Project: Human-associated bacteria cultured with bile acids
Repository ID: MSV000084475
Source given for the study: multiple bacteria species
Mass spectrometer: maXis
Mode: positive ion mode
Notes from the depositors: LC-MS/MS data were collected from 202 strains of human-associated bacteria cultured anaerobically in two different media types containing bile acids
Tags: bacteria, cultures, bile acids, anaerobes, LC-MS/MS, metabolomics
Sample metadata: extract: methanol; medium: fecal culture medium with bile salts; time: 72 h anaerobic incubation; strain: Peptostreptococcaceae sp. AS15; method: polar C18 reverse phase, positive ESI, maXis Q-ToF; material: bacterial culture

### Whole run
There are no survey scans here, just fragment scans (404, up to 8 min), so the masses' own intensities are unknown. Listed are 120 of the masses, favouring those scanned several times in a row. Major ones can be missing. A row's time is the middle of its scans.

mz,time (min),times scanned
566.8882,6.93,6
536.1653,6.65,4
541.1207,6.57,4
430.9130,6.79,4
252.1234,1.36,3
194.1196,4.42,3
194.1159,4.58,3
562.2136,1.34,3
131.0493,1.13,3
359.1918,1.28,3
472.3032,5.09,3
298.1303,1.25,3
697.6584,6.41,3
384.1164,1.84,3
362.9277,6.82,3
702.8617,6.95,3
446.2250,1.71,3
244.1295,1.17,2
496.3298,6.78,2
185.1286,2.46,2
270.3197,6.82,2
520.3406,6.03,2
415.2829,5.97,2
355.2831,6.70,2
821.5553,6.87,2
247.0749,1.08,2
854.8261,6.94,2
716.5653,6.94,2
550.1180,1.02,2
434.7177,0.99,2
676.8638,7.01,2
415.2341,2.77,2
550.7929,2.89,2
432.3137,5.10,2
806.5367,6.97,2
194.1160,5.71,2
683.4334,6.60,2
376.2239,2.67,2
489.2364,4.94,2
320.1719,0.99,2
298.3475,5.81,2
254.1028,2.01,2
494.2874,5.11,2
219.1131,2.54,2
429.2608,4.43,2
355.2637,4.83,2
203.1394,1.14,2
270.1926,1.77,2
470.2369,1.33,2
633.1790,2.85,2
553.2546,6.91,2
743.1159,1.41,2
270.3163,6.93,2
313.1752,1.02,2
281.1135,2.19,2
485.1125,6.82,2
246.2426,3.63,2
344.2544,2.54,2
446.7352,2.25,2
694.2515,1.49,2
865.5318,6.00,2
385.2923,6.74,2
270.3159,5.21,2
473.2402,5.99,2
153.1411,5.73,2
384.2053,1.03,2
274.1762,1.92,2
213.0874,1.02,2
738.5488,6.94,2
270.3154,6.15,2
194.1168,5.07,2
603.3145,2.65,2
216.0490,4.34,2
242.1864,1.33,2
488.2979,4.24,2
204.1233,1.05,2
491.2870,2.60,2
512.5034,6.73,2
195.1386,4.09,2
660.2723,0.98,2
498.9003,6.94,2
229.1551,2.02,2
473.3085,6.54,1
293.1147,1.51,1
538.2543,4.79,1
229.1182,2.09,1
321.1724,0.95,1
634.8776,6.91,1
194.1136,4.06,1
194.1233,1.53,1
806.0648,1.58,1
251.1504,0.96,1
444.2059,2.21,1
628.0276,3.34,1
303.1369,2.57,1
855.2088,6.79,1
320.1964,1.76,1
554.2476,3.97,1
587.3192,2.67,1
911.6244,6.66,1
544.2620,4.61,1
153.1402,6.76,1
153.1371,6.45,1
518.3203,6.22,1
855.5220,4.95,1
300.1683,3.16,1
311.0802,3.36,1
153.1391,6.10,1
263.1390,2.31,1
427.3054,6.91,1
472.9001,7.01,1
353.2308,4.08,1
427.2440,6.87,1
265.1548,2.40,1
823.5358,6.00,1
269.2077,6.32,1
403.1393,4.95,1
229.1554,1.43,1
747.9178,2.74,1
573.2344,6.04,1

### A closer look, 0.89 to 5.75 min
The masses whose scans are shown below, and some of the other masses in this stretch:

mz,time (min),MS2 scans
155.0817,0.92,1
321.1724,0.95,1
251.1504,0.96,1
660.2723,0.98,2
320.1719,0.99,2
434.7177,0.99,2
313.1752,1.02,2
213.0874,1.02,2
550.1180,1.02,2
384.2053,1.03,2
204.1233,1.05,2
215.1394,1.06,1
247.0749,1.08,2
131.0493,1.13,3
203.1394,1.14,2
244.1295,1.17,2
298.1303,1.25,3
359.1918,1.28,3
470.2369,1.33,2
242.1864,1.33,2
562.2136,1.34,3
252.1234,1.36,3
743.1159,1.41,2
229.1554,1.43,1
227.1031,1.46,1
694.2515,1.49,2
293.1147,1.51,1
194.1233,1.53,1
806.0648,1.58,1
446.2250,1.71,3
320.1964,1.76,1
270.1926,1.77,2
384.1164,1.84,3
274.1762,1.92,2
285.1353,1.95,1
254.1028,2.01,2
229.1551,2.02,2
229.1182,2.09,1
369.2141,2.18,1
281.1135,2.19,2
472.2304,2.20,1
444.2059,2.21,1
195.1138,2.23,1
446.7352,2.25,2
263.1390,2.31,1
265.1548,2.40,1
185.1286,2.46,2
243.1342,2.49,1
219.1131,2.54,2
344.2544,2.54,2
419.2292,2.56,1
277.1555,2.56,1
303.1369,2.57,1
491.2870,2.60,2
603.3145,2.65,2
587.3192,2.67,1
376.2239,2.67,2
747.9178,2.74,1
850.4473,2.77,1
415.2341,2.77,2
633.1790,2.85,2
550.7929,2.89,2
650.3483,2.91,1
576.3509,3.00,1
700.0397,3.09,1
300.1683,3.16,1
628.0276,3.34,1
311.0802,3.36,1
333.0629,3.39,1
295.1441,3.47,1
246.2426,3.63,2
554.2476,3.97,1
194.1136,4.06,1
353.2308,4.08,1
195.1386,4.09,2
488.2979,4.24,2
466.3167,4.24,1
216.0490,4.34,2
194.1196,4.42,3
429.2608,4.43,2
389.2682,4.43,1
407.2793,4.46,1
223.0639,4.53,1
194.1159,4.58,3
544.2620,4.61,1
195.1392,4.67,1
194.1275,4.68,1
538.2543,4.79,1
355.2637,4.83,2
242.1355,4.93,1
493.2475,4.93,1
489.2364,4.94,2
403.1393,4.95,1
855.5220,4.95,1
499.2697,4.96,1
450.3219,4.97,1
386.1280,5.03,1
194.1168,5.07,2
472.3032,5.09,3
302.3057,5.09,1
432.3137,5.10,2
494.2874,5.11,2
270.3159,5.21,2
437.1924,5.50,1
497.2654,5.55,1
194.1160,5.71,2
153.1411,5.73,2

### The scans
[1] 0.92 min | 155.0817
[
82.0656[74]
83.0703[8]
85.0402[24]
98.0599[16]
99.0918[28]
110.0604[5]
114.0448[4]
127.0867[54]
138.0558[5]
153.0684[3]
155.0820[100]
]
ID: The ion is C7H11N2O2+. Confidence 1.00. Class: Carboxylic acids and derivatives.
Peak formulas, by exact mass: 82.0656 = C5H8N+ (C2H3NO2 lost); 85.0402 = C3H5N2O+ (C4H6O lost); 98.0599 = C5H8NO+ (C2H3NO lost); 99.0918 = C5H11N2+ (C2O2 lost); 110.0604 = C6H8NO+ (CH3NO lost); 127.0867 = C6H11N2O+ (CO lost); 138.0558 = C7H8NO2+ (NH3 lost); 155.0820 = C7H11N2O2+ (precursor)

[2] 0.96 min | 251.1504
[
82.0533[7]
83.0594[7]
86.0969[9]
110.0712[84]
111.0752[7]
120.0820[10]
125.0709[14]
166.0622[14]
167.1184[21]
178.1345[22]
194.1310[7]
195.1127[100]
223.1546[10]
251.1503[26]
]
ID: Ion C12H19N4O2+, likely [M+H]+ of C12H18N4O2; structure open. Confidence 0.84. Class: Carboxylic acids and derivatives.
Peak formulas, by exact mass: 86.0969 = C5H12N+; 110.0712 = C5H8N3+; 125.0709 = C6H9N2O+; 166.0622 = C7H8N3O2+ (C5H11N lost); 167.1184 = C9H15N2O+ (C3H4N2O lost); 178.1345 = C10H16N3+ (C2H3NO2 lost); 195.1127 = C10H15N2O2+ (C2H4N2 lost); 223.1546 = C11H19N4O+ (CO lost); 251.1503 = C12H19N4O2+ (precursor)
Possible structures for C12H18N4O2 [M+H]+ (probability): Cyclo(histidyl-leucyl), CC(C)CC1NC(=O)C(Cc2cnc[nH]2)NC1=O (0.37); something else (0.63)

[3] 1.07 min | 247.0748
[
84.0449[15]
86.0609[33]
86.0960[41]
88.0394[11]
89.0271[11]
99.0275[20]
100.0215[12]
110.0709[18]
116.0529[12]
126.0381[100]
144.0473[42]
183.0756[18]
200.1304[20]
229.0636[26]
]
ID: Ion formula probably C9H15N2O4S+. Confidence 0.55.
Peak formulas, by exact mass: 84.0449 = C4H6NO+; 86.0609 = C4H8NO+; 86.0960 = C5H12N+; 88.0394 = C3H6NO2+; 100.0215 = C4H6NS+; 116.0529 = C5H10NS+; 126.0381 = C6H8NS+; 144.0473 = C6H10NOS+; 183.0756 = C8H11N2O3+ (CH4OS lost); 229.0636 = C9H13N2O3S+ (H2O lost)

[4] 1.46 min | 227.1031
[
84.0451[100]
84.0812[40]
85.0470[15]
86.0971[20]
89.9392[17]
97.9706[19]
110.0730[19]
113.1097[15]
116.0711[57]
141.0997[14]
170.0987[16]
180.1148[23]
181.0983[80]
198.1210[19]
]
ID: The ion is C10H15N2O4+. Confidence 0.97.
Peak formulas, by exact mass: 84.0451 = C4H6NO+; 84.0812 = C5H10N+; 86.0971 = C5H12N+; 116.0711 = C5H10NO2+; 181.0983 = C9H13N2O2+ (CH2O2 lost)

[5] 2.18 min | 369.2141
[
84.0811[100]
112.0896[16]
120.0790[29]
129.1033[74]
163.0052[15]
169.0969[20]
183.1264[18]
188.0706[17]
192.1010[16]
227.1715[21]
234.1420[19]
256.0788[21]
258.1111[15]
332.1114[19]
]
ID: Fragments with one fitting formula: 129.1033 C6H13N2O+, 84.0811 C5H10N+. Commonly read as 84.0811 (lysine or pipecolate immonium), though other structures fit.

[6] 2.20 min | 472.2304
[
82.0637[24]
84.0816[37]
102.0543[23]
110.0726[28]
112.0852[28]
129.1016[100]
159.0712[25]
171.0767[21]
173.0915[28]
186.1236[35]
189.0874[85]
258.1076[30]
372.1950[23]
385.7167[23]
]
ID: Fragments with one fitting formula: 102.0543 C4H8NO2+, 84.0816 C5H10N+. Commonly read as 84.0816 (lysine or pipecolate immonium), though other structures fit.

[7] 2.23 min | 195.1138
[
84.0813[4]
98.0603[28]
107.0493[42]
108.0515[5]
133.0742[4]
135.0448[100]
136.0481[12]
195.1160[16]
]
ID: The ion is C10H15N2O2+. Confidence 1.00.
Peak formulas, by exact mass: 84.0813 = C5H10N+; 98.0603 = C5H8NO+ (C5H7NO lost); 107.0493 = C7H7O+ (C3H8N2O lost); 135.0448 = C8H7O2+ (C2H8N2 lost)
Possible structures for C10H14N2O2 [M+H]+ (probability): O=C1C2CCCN2C(=O)C2CCCN12 (0.47); C=CCC1NC(=O)C2CCCN2C1=O (0.05); 3,6-bis(prop-2-enyl)piperazine-2,5-dione, C=CCC1NC(=O)C(CC=C)NC1=O (0.04); something else (0.44)

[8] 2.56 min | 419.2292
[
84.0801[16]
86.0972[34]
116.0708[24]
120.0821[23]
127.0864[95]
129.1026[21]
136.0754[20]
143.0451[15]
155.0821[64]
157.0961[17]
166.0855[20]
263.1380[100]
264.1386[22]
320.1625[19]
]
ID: Ion C21H31N4O5+, likely [M+H]+ of C21H30N4O5; structure open. Confidence 0.72.
Peak formulas, by exact mass: 84.0801 = C5H10N+; 86.0972 = C5H12N+; 116.0708 = C5H10NO2+; 127.0864 = C6H11N2O+; 129.1026 = C6H13N2O+; 136.0754 = C8H10NO+; 143.0451 = C5H7N2O3+; 155.0821 = C7H11N2O2+; 263.1380 = C14H19N2O3+
Possible structures for C21H30N4O5 [M+H]+ (probability): CCC(C)C(NC(N)=O)C(=O)NC(Cc1ccccc1)C(=O)N1CCCC1C(=O)O (in silico) (0.08); CC(C)CC(NC(N)=O)C(=O)NC(Cc1ccccc1)C(=O)N1CCCC1C(=O)O (in silico) (0.03); something else (0.89)

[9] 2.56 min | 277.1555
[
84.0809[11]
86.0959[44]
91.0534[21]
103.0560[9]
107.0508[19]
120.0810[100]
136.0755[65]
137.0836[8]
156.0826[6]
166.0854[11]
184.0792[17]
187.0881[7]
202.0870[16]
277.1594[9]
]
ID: Ion C15H21N2O3+, likely [M+H]+ of C15H20N2O3; structure open. Confidence 0.81. Class: Carboxylic acids and derivatives.
Peak formulas, by exact mass: 84.0809 = C5H10N+; 86.0959 = C5H12N+; 91.0534 = C7H7+; 120.0810 = C8H10N+; 136.0755 = C8H10NO+; 202.0870 = C12H12NO2+ (C3H9NO lost)

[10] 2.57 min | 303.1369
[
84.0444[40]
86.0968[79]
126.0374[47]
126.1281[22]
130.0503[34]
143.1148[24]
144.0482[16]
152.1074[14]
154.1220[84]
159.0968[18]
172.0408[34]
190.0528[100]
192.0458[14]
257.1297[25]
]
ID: Ion C13H23N2O4S+, likely [M+H]+ of C13H22N2O4S; structure open. Confidence 0.74.
Peak formulas, by exact mass: 84.0444 = C4H6NO+; 86.0968 = C5H12N+; 126.0374 = C6H8NS+; 126.1281 = C8H16N+; 130.0503 = C5H8NO3+; 144.0482 = C6H10NOS+; 152.1074 = C9H14NO+; 154.1220 = C9H16NO+; 190.0528 = C7H12NO3S+

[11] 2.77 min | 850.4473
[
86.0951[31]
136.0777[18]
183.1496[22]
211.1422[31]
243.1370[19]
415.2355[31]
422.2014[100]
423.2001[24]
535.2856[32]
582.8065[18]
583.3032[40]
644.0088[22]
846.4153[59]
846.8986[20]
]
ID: No annotation.

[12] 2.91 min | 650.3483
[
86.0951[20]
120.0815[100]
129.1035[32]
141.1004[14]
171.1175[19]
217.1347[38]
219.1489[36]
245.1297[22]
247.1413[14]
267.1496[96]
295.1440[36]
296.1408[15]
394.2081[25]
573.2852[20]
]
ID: Fragments with one fitting formula: 171.1175 C13H15+, 120.0815 C8H10N+. Commonly read as 120.0815 (phenylalanine immonium), though other structures fit.

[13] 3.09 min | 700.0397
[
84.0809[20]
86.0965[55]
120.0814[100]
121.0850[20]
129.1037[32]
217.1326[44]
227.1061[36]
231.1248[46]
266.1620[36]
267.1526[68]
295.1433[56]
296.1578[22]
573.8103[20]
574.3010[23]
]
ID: Fragments with one fitting formula: 120.0814 C8H10N+, 86.0965 C5H12N+, 84.0809 C5H10N+. Commonly read as 120.0814 (phenylalanine immonium), 86.0965 (leucine or isoleucine immonium), 84.0809 (lysine or pipecolate immonium), though other structures fit.

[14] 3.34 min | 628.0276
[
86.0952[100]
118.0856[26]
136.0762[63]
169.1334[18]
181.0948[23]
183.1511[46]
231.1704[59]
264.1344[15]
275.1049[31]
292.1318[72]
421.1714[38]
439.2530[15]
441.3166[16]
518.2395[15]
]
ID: Fragments with one fitting formula: 136.0762 C8H10NO+, 118.0856 C5H12NO2+. Commonly read as 136.0762 (tyrosine immonium), though other structures fit.

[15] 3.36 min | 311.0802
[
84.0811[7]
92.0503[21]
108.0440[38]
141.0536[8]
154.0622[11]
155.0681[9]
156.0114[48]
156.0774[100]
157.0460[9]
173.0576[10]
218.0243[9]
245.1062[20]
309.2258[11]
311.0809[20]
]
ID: Likely Sulfadimethoxine, COc1cc(NS(=O)(=O)c2ccc(N)cc2)nc(OC)n1 (C12H14N4O4S, [M+H]+). Confidence 0.76. Class: Benzene and substituted derivatives.
Peak formulas, by exact mass: 84.0811 = C5H10N+; 92.0503 = C6H6N+; 108.0440 = C6H6NO+; 154.0622 = C6H8N3O2+; 156.0114 = C6H6NO2S+; 156.0774 = C6H10N3O2+; 173.0576 = C9H7N3O+•; 218.0243 = C6H8N3O4S+ (C6H7N lost); 311.0809 = C12H15N4O4S+ (precursor)
Possible structures for C12H14N4O4S [M+H]+ (probability): Sulfadimethoxine, COc1cc(NS(=O)(=O)c2ccc(N)cc2)nc(OC)n1 (0.76); sulphamoprine, COc1cc(OC)nc(NS(=O)(=O)c2ccc(N)cc2)n1 (0.09); Sulfadoxine, COc1ncnc(NS(=O)(=O)c2ccc(N)cc2)c1OC (0.05); something else (0.10)

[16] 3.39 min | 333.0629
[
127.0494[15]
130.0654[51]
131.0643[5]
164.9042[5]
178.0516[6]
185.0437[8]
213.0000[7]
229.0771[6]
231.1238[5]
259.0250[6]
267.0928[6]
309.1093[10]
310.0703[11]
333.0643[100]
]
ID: Appears at about the same time as scan 15, and the two masses fit one molecule, C12H14N4O4S, as [M+H]+ there and [M+Na]+ here. [M+Na]+ of C12H14N4O4S; best candidate, uncertain: Sulfadimethoxine, COc1cc(NS(=O)(=O)c2ccc(N)cc2)nc(OC)n1. Confidence 0.50. Class: Benzene and substituted derivatives. This ion alone may not settle the call.
Peak formulas, by exact mass: 130.0654 = C9H8N+; 131.0643 = C5H11N2S+; 185.0437 = C7H6N4NaO+; 229.0771 = C11H14N2NaS+; 259.0250 = C9H8N4NaO2S+ (C3H6O2 lost); 333.0643 = C12H14N4NaO4S+ (precursor)

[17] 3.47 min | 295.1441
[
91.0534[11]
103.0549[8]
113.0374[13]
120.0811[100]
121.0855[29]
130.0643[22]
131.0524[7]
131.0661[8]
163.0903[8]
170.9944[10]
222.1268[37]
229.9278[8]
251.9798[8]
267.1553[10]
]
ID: Ion C18H19N2O2+, likely [M+H]+ of C18H18N2O2; structure open. Confidence 0.75.
Peak formulas, by exact mass: 91.0534 = C7H7+; 103.0549 = C8H7+; 120.0811 = C8H10N+; 222.1268 = C16H16N+ (C2H3NO2 lost)

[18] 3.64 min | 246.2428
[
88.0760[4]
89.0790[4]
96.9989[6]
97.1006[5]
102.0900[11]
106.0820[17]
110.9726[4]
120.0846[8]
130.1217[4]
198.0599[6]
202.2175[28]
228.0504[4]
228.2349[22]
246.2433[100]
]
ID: The ion is C14H32NO2+.

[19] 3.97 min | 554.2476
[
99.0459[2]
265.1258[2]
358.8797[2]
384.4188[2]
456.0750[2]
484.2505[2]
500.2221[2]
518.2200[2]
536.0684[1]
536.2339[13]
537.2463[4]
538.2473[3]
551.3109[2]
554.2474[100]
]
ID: Ranked ion formulas (unconfirmed): C30H34F2N3O5+ 0.17.

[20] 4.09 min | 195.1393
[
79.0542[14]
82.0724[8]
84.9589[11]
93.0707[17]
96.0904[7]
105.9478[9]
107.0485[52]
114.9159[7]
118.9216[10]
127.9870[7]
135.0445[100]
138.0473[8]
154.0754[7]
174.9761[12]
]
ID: The ion is C12H19O2+. This scan alone may not settle the call. Much of the strong signal is not assigned to this ion.

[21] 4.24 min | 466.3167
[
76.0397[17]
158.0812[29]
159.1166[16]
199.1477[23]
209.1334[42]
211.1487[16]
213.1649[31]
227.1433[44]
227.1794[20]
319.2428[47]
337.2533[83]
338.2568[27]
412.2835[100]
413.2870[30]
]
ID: Neutral formula C26H43NO6 ([M+H]+); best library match glycocholic acid, SMILES CC(CCC(=O)NCC(=O)O)C1CCC2C3C(O)CC4CC(O)CCC4(C)C3CC(O)C12C. Belongs to Steroids and steroid derivatives.
Peak formulas, by exact mass: 76.0397 = C2H6NO2+; 158.0812 = C7H12NO3+; 159.1166 = C12H15+; 199.1477 = C15H19+; 209.1334 = C16H17+; 211.1487 = C16H19+; 213.1649 = C16H21+; 227.1433 = C16H19O+; 227.1794 = C17H23+; 319.2428 = C24H31+; 337.2533 = C24H33O+; 412.2835 = C26H38NO3+ (3 H2O lost)

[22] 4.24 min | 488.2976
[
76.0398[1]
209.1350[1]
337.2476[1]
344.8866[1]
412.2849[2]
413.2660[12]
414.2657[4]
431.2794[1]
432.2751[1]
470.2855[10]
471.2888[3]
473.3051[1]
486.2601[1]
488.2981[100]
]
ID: Comes out with scan 21, and the two masses fit one molecule, C26H43NO6, as [M+H]+ there and [M+Na]+ here. [M+Na]+ of C26H43NO6; probably glycocholic acid, CC(CCC(=O)NCC(=O)O)C1CCC2C3C(O)CC4CC(O)CCC4(C)C3CC(O)C12C or a near isomer. Confidence 0.78. Class: Steroids and steroid derivatives.
Peak formulas, by exact mass: 76.0398 = C2H6NO2+; 413.2660 = C24H38NaO4+ (C2H5NO2 lost); 414.2657 = C25H36NO4+; 488.2981 = C26H43NNaO6+ (precursor)
Possible structures for C26H43NO6 [M+Na]+ (probability): glycocholic acid, CC(CCC(=O)NCC(=O)O)C1CCC2C3C(O)CC4CC(O)CCC4(C)C3CC(O)C12C (0.37); CC(CCC(=O)NCC(=O)O)C1CCC2C3CC(O)C4CC(O)CCC4(C)C3CC(O)C12C (0.11); CC(CCC(=O)NCC(=O)O)C1CCC2C3(O)CCC4CC(O)CCC4(C)C3CC(O)C12C (0.05); something else (0.47)

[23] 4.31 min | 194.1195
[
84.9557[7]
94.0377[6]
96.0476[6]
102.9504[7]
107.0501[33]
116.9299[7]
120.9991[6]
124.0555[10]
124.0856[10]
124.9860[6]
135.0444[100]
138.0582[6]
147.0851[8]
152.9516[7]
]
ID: Fragments with one fitting formula: 107.0501 C7H7O+.

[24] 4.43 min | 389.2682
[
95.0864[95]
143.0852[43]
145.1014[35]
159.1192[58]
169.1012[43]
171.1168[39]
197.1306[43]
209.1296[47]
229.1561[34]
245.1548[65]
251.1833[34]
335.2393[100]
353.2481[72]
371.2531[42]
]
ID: Likely 7-Ketodeoxycholic acid, CC(CCC(=O)O)C1CCC2C3C(=O)CC4CC(O)CCC4(C)C3CC(O)C12C (C24H38O5, [M+H-H2O]+).

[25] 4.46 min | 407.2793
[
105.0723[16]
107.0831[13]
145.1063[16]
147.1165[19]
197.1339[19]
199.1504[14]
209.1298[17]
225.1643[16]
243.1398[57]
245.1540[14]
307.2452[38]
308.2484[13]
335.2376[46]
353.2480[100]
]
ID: The ion is C24H39O5+. This scan alone may not settle the call.

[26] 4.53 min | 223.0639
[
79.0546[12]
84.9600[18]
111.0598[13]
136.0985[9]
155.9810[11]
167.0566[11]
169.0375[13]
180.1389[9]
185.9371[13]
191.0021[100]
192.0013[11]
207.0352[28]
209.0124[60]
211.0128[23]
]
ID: Ion formula probably C9H19S3+. This scan alone may not settle the call. Much of the strong signal is not assigned to this ion.

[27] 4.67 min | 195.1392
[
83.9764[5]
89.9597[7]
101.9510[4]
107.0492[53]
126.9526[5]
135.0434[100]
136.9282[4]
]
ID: Ion formula probably C12H19O2+. This scan alone may not settle the call. Much of the strong signal is not assigned to this ion.

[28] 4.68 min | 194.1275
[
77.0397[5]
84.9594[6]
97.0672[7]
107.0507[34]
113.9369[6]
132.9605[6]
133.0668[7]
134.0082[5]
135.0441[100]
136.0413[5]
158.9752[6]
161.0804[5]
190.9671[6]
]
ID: Ion formula probably C10H16N3O+. This spectrum alone may not be enough to confirm it.

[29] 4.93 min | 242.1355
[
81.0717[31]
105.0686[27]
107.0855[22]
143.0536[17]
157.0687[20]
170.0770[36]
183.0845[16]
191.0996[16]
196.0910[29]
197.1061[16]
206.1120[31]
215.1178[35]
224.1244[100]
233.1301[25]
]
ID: Losses from the precursor: H2O to 224.1244.

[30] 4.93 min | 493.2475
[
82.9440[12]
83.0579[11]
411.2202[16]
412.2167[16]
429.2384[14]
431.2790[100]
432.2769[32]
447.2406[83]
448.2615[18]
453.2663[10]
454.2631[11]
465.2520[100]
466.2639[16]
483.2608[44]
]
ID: Ion formula probably C27H33N4O5+. This scan alone may not settle the call. Much of the strong signal is not assigned to this ion.

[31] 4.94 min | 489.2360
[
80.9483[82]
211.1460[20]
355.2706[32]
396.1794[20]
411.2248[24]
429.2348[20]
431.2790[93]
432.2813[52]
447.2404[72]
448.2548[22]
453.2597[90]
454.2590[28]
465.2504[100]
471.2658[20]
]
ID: Losses from the precursor: HCl to 453.2597.

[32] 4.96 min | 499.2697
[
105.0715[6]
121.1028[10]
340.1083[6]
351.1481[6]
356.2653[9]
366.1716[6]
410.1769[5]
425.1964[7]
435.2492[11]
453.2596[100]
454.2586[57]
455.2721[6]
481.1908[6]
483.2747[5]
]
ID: Ion formula probably C29H39O7+. This scan alone may not settle the call.

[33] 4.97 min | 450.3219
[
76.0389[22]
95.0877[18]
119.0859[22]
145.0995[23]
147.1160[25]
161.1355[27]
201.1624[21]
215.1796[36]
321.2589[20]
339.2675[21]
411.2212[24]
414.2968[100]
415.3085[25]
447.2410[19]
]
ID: The ion is C26H44NO5+.

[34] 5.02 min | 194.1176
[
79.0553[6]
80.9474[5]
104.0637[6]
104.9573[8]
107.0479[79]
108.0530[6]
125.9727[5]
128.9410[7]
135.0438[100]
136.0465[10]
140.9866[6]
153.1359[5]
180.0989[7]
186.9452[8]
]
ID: Ion formula probably C11H16NO2+. This scan alone may not settle the call. Confidence 0.90.
Peak formulas, by exact mass: 79.0553 = C6H7+; 135.0438 = C8H7O2+ (C3H9N lost)

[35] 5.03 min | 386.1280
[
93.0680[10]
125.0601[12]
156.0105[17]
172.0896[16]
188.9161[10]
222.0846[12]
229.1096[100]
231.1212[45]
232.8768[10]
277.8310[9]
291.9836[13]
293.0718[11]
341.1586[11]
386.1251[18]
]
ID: Ion C18H20N5O3S+, likely [M+H]+ of C18H19N5O3S; structure open. This scan alone may not settle the call. Confidence 0.73.
Peak formulas, by exact mass: 125.0601 = C7H9O2+; 156.0105 = C4H4N4OS+•; 172.0896 = C7H14N3S+; 229.1096 = C12H13N4O+; 231.1212 = C15H19S+; 293.0718 = C12H13N4O3S+ (C6H7N lost); 386.1251 = C18H20N5O3S+ (precursor)
Possible structures for C18H19N5O3S [M+H]+ (probability): COc1ccc(C)c(Nc2nccnc2NS(=O)(=O)c2cccc(N)c2)c1 (0.12); something else (0.88)

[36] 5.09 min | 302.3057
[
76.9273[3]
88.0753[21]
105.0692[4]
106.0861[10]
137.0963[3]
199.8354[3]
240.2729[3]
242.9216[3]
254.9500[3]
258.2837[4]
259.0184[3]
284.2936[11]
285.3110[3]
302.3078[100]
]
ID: The ion is C18H40NO2+. Confidence 0.99.
Peak formulas, by exact mass: 88.0753 = C4H10NO+; 106.0861 = C4H12NO2+; 284.2936 = C18H38NO+ (H2O lost); 302.3078 = C18H40NO2+ (precursor)
Possible structures (probability): stearic acid, CCCCCCCCCCCCCCCCCC(=O)O as [M+NH4]+ (0.23); 2,2'-(Tetradecylimino)diethanol, CCCCCCCCCCCCCCN(CCO)CCO as [M+H]+ (0.06); something else (0.71)

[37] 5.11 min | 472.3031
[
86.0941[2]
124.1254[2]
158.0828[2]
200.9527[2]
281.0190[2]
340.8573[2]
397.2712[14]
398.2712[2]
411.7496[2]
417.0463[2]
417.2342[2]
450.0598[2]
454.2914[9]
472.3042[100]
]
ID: [M+Na]+ of C26H43NO5; probably glycodeoxycholic acid, CC(CCC(=O)NCC(=O)O)C1CCC2C3CCC4CC(O)CCC4(C)C3CC(O)C12C or a near isomer. Confidence 0.89. Class: Steroids and steroid derivatives.
Peak formulas, by exact mass: 397.2712 = C24H38NaO3+ (C2H5NO2 lost); 398.2712 = C25H36NO3+; 454.2914 = C26H41NNaO4+ (H2O lost); 472.3042 = C26H43NNaO5+ (precursor)
Possible structures for C26H43NO5 [M+Na]+ (probability): glycodeoxycholic acid, CC(CCC(=O)NCC(=O)O)C1CCC2C3CCC4CC(O)CCC4(C)C3CC(O)C12C (0.38); Glycohyodeoxycholic acid, CC(CCC(=O)NCC(=O)O)C1CCC2C3CC(O)C4CC(O)CCC4(C)C3CCC12C (0.09); Glycoursodeoxycholic acid, CC(CCC(=O)NCC(=O)O)C1CCC2C3C(O)CC4CC(O)CCC4(C)C3CCC12C (0.04); something else (0.49)

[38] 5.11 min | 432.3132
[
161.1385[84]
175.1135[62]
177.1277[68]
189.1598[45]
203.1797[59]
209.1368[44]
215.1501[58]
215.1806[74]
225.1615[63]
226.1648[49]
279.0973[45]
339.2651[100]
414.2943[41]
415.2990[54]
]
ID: Ion formula probably C26H42NO4+. This scan alone may not settle the call.

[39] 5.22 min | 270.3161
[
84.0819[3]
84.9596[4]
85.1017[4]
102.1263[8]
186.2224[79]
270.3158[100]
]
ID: The ion is C18H40N+. This scan alone may not settle the call. Confidence 0.97.
Peak formulas, by exact mass: 85.1017 = C6H13+; 186.2224 = C12H28N+ (C6H12 lost); 270.3158 = C18H40N+ (precursor)

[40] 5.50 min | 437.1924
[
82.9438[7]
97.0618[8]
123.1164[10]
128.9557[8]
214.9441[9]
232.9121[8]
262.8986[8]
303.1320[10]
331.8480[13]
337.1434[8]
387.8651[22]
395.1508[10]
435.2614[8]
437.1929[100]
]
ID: Ion formula probably C24H30NaO6+. This scan alone may not settle the call.

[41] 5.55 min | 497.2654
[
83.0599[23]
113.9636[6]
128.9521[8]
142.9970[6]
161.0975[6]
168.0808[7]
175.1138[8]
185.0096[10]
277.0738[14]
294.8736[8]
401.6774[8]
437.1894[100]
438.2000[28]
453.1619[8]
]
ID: Ion formula probably C28H37N2O6+. Much of the strong signal is not assigned to this ion.

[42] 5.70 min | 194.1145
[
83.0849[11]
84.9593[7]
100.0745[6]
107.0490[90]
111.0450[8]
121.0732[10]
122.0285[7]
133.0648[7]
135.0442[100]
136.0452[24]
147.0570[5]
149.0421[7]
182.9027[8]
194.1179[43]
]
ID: Fragments with one fitting formula: 83.0849 C6H11+.

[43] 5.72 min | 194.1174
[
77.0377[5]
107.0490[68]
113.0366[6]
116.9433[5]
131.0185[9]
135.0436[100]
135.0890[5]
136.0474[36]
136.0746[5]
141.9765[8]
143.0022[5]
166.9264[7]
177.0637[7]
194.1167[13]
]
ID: Ion formula probably C11H16NO2+. This scan alone may not settle the call. Confidence 0.90.
Peak formulas, by exact mass: 77.0377 = C6H5+; 107.0490 = C7H7O+ (C4H9NO lost); 135.0436 = C8H7O2+ (C3H9N lost); 194.1167 = C11H16NO2+ (precursor)

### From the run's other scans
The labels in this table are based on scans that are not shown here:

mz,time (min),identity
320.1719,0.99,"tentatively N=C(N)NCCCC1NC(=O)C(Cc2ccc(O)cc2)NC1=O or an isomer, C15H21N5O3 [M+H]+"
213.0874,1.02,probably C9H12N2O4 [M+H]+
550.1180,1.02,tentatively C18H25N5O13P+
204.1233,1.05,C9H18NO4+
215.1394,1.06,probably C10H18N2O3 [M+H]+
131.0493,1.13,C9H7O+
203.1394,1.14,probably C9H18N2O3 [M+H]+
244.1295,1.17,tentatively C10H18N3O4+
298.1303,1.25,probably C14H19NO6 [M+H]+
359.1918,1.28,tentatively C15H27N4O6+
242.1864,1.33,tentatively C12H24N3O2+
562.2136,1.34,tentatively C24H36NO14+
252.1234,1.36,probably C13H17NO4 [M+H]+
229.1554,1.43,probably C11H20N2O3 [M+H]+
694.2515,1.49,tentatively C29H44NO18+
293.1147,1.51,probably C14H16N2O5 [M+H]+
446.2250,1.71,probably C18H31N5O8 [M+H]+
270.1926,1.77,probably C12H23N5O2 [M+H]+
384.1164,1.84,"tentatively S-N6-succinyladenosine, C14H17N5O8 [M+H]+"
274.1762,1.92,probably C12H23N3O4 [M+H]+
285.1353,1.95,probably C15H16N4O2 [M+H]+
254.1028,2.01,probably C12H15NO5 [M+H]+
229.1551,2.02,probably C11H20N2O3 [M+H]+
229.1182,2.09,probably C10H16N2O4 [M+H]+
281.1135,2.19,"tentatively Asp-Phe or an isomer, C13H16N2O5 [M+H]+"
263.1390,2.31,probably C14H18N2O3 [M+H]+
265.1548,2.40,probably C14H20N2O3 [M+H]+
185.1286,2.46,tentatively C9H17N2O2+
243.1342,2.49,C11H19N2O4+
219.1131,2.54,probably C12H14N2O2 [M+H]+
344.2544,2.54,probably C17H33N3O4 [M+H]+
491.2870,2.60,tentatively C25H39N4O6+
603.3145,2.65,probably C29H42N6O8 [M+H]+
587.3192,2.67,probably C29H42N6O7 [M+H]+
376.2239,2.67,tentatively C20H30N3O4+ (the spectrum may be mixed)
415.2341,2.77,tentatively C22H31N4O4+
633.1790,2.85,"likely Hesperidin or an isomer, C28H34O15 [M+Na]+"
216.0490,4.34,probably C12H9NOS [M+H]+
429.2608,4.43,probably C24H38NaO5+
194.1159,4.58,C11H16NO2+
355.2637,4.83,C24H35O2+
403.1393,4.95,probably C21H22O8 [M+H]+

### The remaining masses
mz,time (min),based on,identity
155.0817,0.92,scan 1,C7H11N2O2+
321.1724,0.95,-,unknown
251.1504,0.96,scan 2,probably C12H18N4O2 [M+H]+
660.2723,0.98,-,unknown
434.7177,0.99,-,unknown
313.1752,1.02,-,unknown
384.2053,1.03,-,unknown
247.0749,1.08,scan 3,tentatively C9H15N2O4S+
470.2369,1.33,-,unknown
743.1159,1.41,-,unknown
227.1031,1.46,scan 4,C10H15N2O4+
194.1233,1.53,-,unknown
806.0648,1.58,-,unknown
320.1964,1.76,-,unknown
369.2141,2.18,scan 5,unknown
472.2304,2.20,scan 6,unknown
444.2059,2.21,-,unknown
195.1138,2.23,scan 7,C10H15N2O2+
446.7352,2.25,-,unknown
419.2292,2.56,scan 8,probably C21H30N4O5 [M+H]+
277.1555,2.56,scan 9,probably C15H20N2O3 [M+H]+
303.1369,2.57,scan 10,probably C13H22N2O4S [M+H]+
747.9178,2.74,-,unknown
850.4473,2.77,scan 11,unknown
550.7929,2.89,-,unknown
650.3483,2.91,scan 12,unknown
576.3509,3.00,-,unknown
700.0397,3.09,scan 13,unknown
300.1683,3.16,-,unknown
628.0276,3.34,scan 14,unknown
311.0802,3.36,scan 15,"likely Sulfadimethoxine, C12H14N4O4S [M+H]+, often an added standard"
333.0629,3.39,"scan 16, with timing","probably [M+Na]+ of the molecule that gives 311.0802 (likely Sulfadimethoxine), often an added standard"
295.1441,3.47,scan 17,probably C18H18N2O2 [M+H]+
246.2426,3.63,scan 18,probably C14H32NO2+
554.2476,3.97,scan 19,unknown
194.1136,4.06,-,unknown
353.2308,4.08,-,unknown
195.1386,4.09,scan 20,probably C12H19O2+ (the spectrum may be mixed)
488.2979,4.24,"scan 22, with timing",probably [M+Na]+ of the molecule that gives 466.3167 (putatively glycocholic acid)
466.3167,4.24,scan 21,"putatively glycocholic acid, C26H43NO6 [M+H]+"
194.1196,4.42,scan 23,unknown
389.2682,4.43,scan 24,"likely 7-Ketodeoxycholic acid, C24H38O5 [M+H-H2O]+"
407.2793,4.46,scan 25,probably C24H39O5+
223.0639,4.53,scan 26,tentatively C9H19S3+ (the spectrum may be mixed)
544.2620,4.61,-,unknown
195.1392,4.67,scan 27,tentatively C12H19O2+ (the spectrum may be mixed)
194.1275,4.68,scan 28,tentatively C10H16N3O+
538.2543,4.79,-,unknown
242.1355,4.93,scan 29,unknown
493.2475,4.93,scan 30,tentatively C27H33N4O5+ (the spectrum may be mixed)
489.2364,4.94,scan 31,unknown
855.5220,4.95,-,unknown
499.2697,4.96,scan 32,tentatively C29H39O7+
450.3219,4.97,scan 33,probably C26H44NO5+
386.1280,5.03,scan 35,probably C18H19N5O3S [M+H]+
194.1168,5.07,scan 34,tentatively C11H16NO2+
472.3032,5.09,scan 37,"likely glycodeoxycholic acid or an isomer, C26H43NO5 [M+Na]+"
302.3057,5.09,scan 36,C18H40NO2+
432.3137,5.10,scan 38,tentatively C26H42NO4+
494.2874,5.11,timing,probably [M+2Na-H]+ of the molecule that gives 472.3032 (likely glycodeoxycholic acid or an isomer)
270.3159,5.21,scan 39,probably C18H40N+
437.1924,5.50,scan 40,tentatively C24H30NaO6+
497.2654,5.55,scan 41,tentatively C28H37N2O6+ (the spectrum may be mixed)
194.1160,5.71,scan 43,tentatively C11H16NO2+
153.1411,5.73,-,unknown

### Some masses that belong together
- At 3.36 min, 2 masses probably come from one molecule, likely Sulfadimethoxine (C12H14N4O4S), often an added standard: 311.0802 [M+H]+ and 333.0629 [M+Na]+.
- At 4.24 min, 2 masses probably come from one molecule, putatively glycocholic acid (C26H43NO6): 466.3167 [M+H]+ and 488.2979 [M+Na]+.
- At 5.09 min, 2 masses probably come from one molecule, likely glycodeoxycholic acid or an isomer (C26H43NO5): 472.3032 [M+Na]+ and 494.2874 [M+2Na-H]+.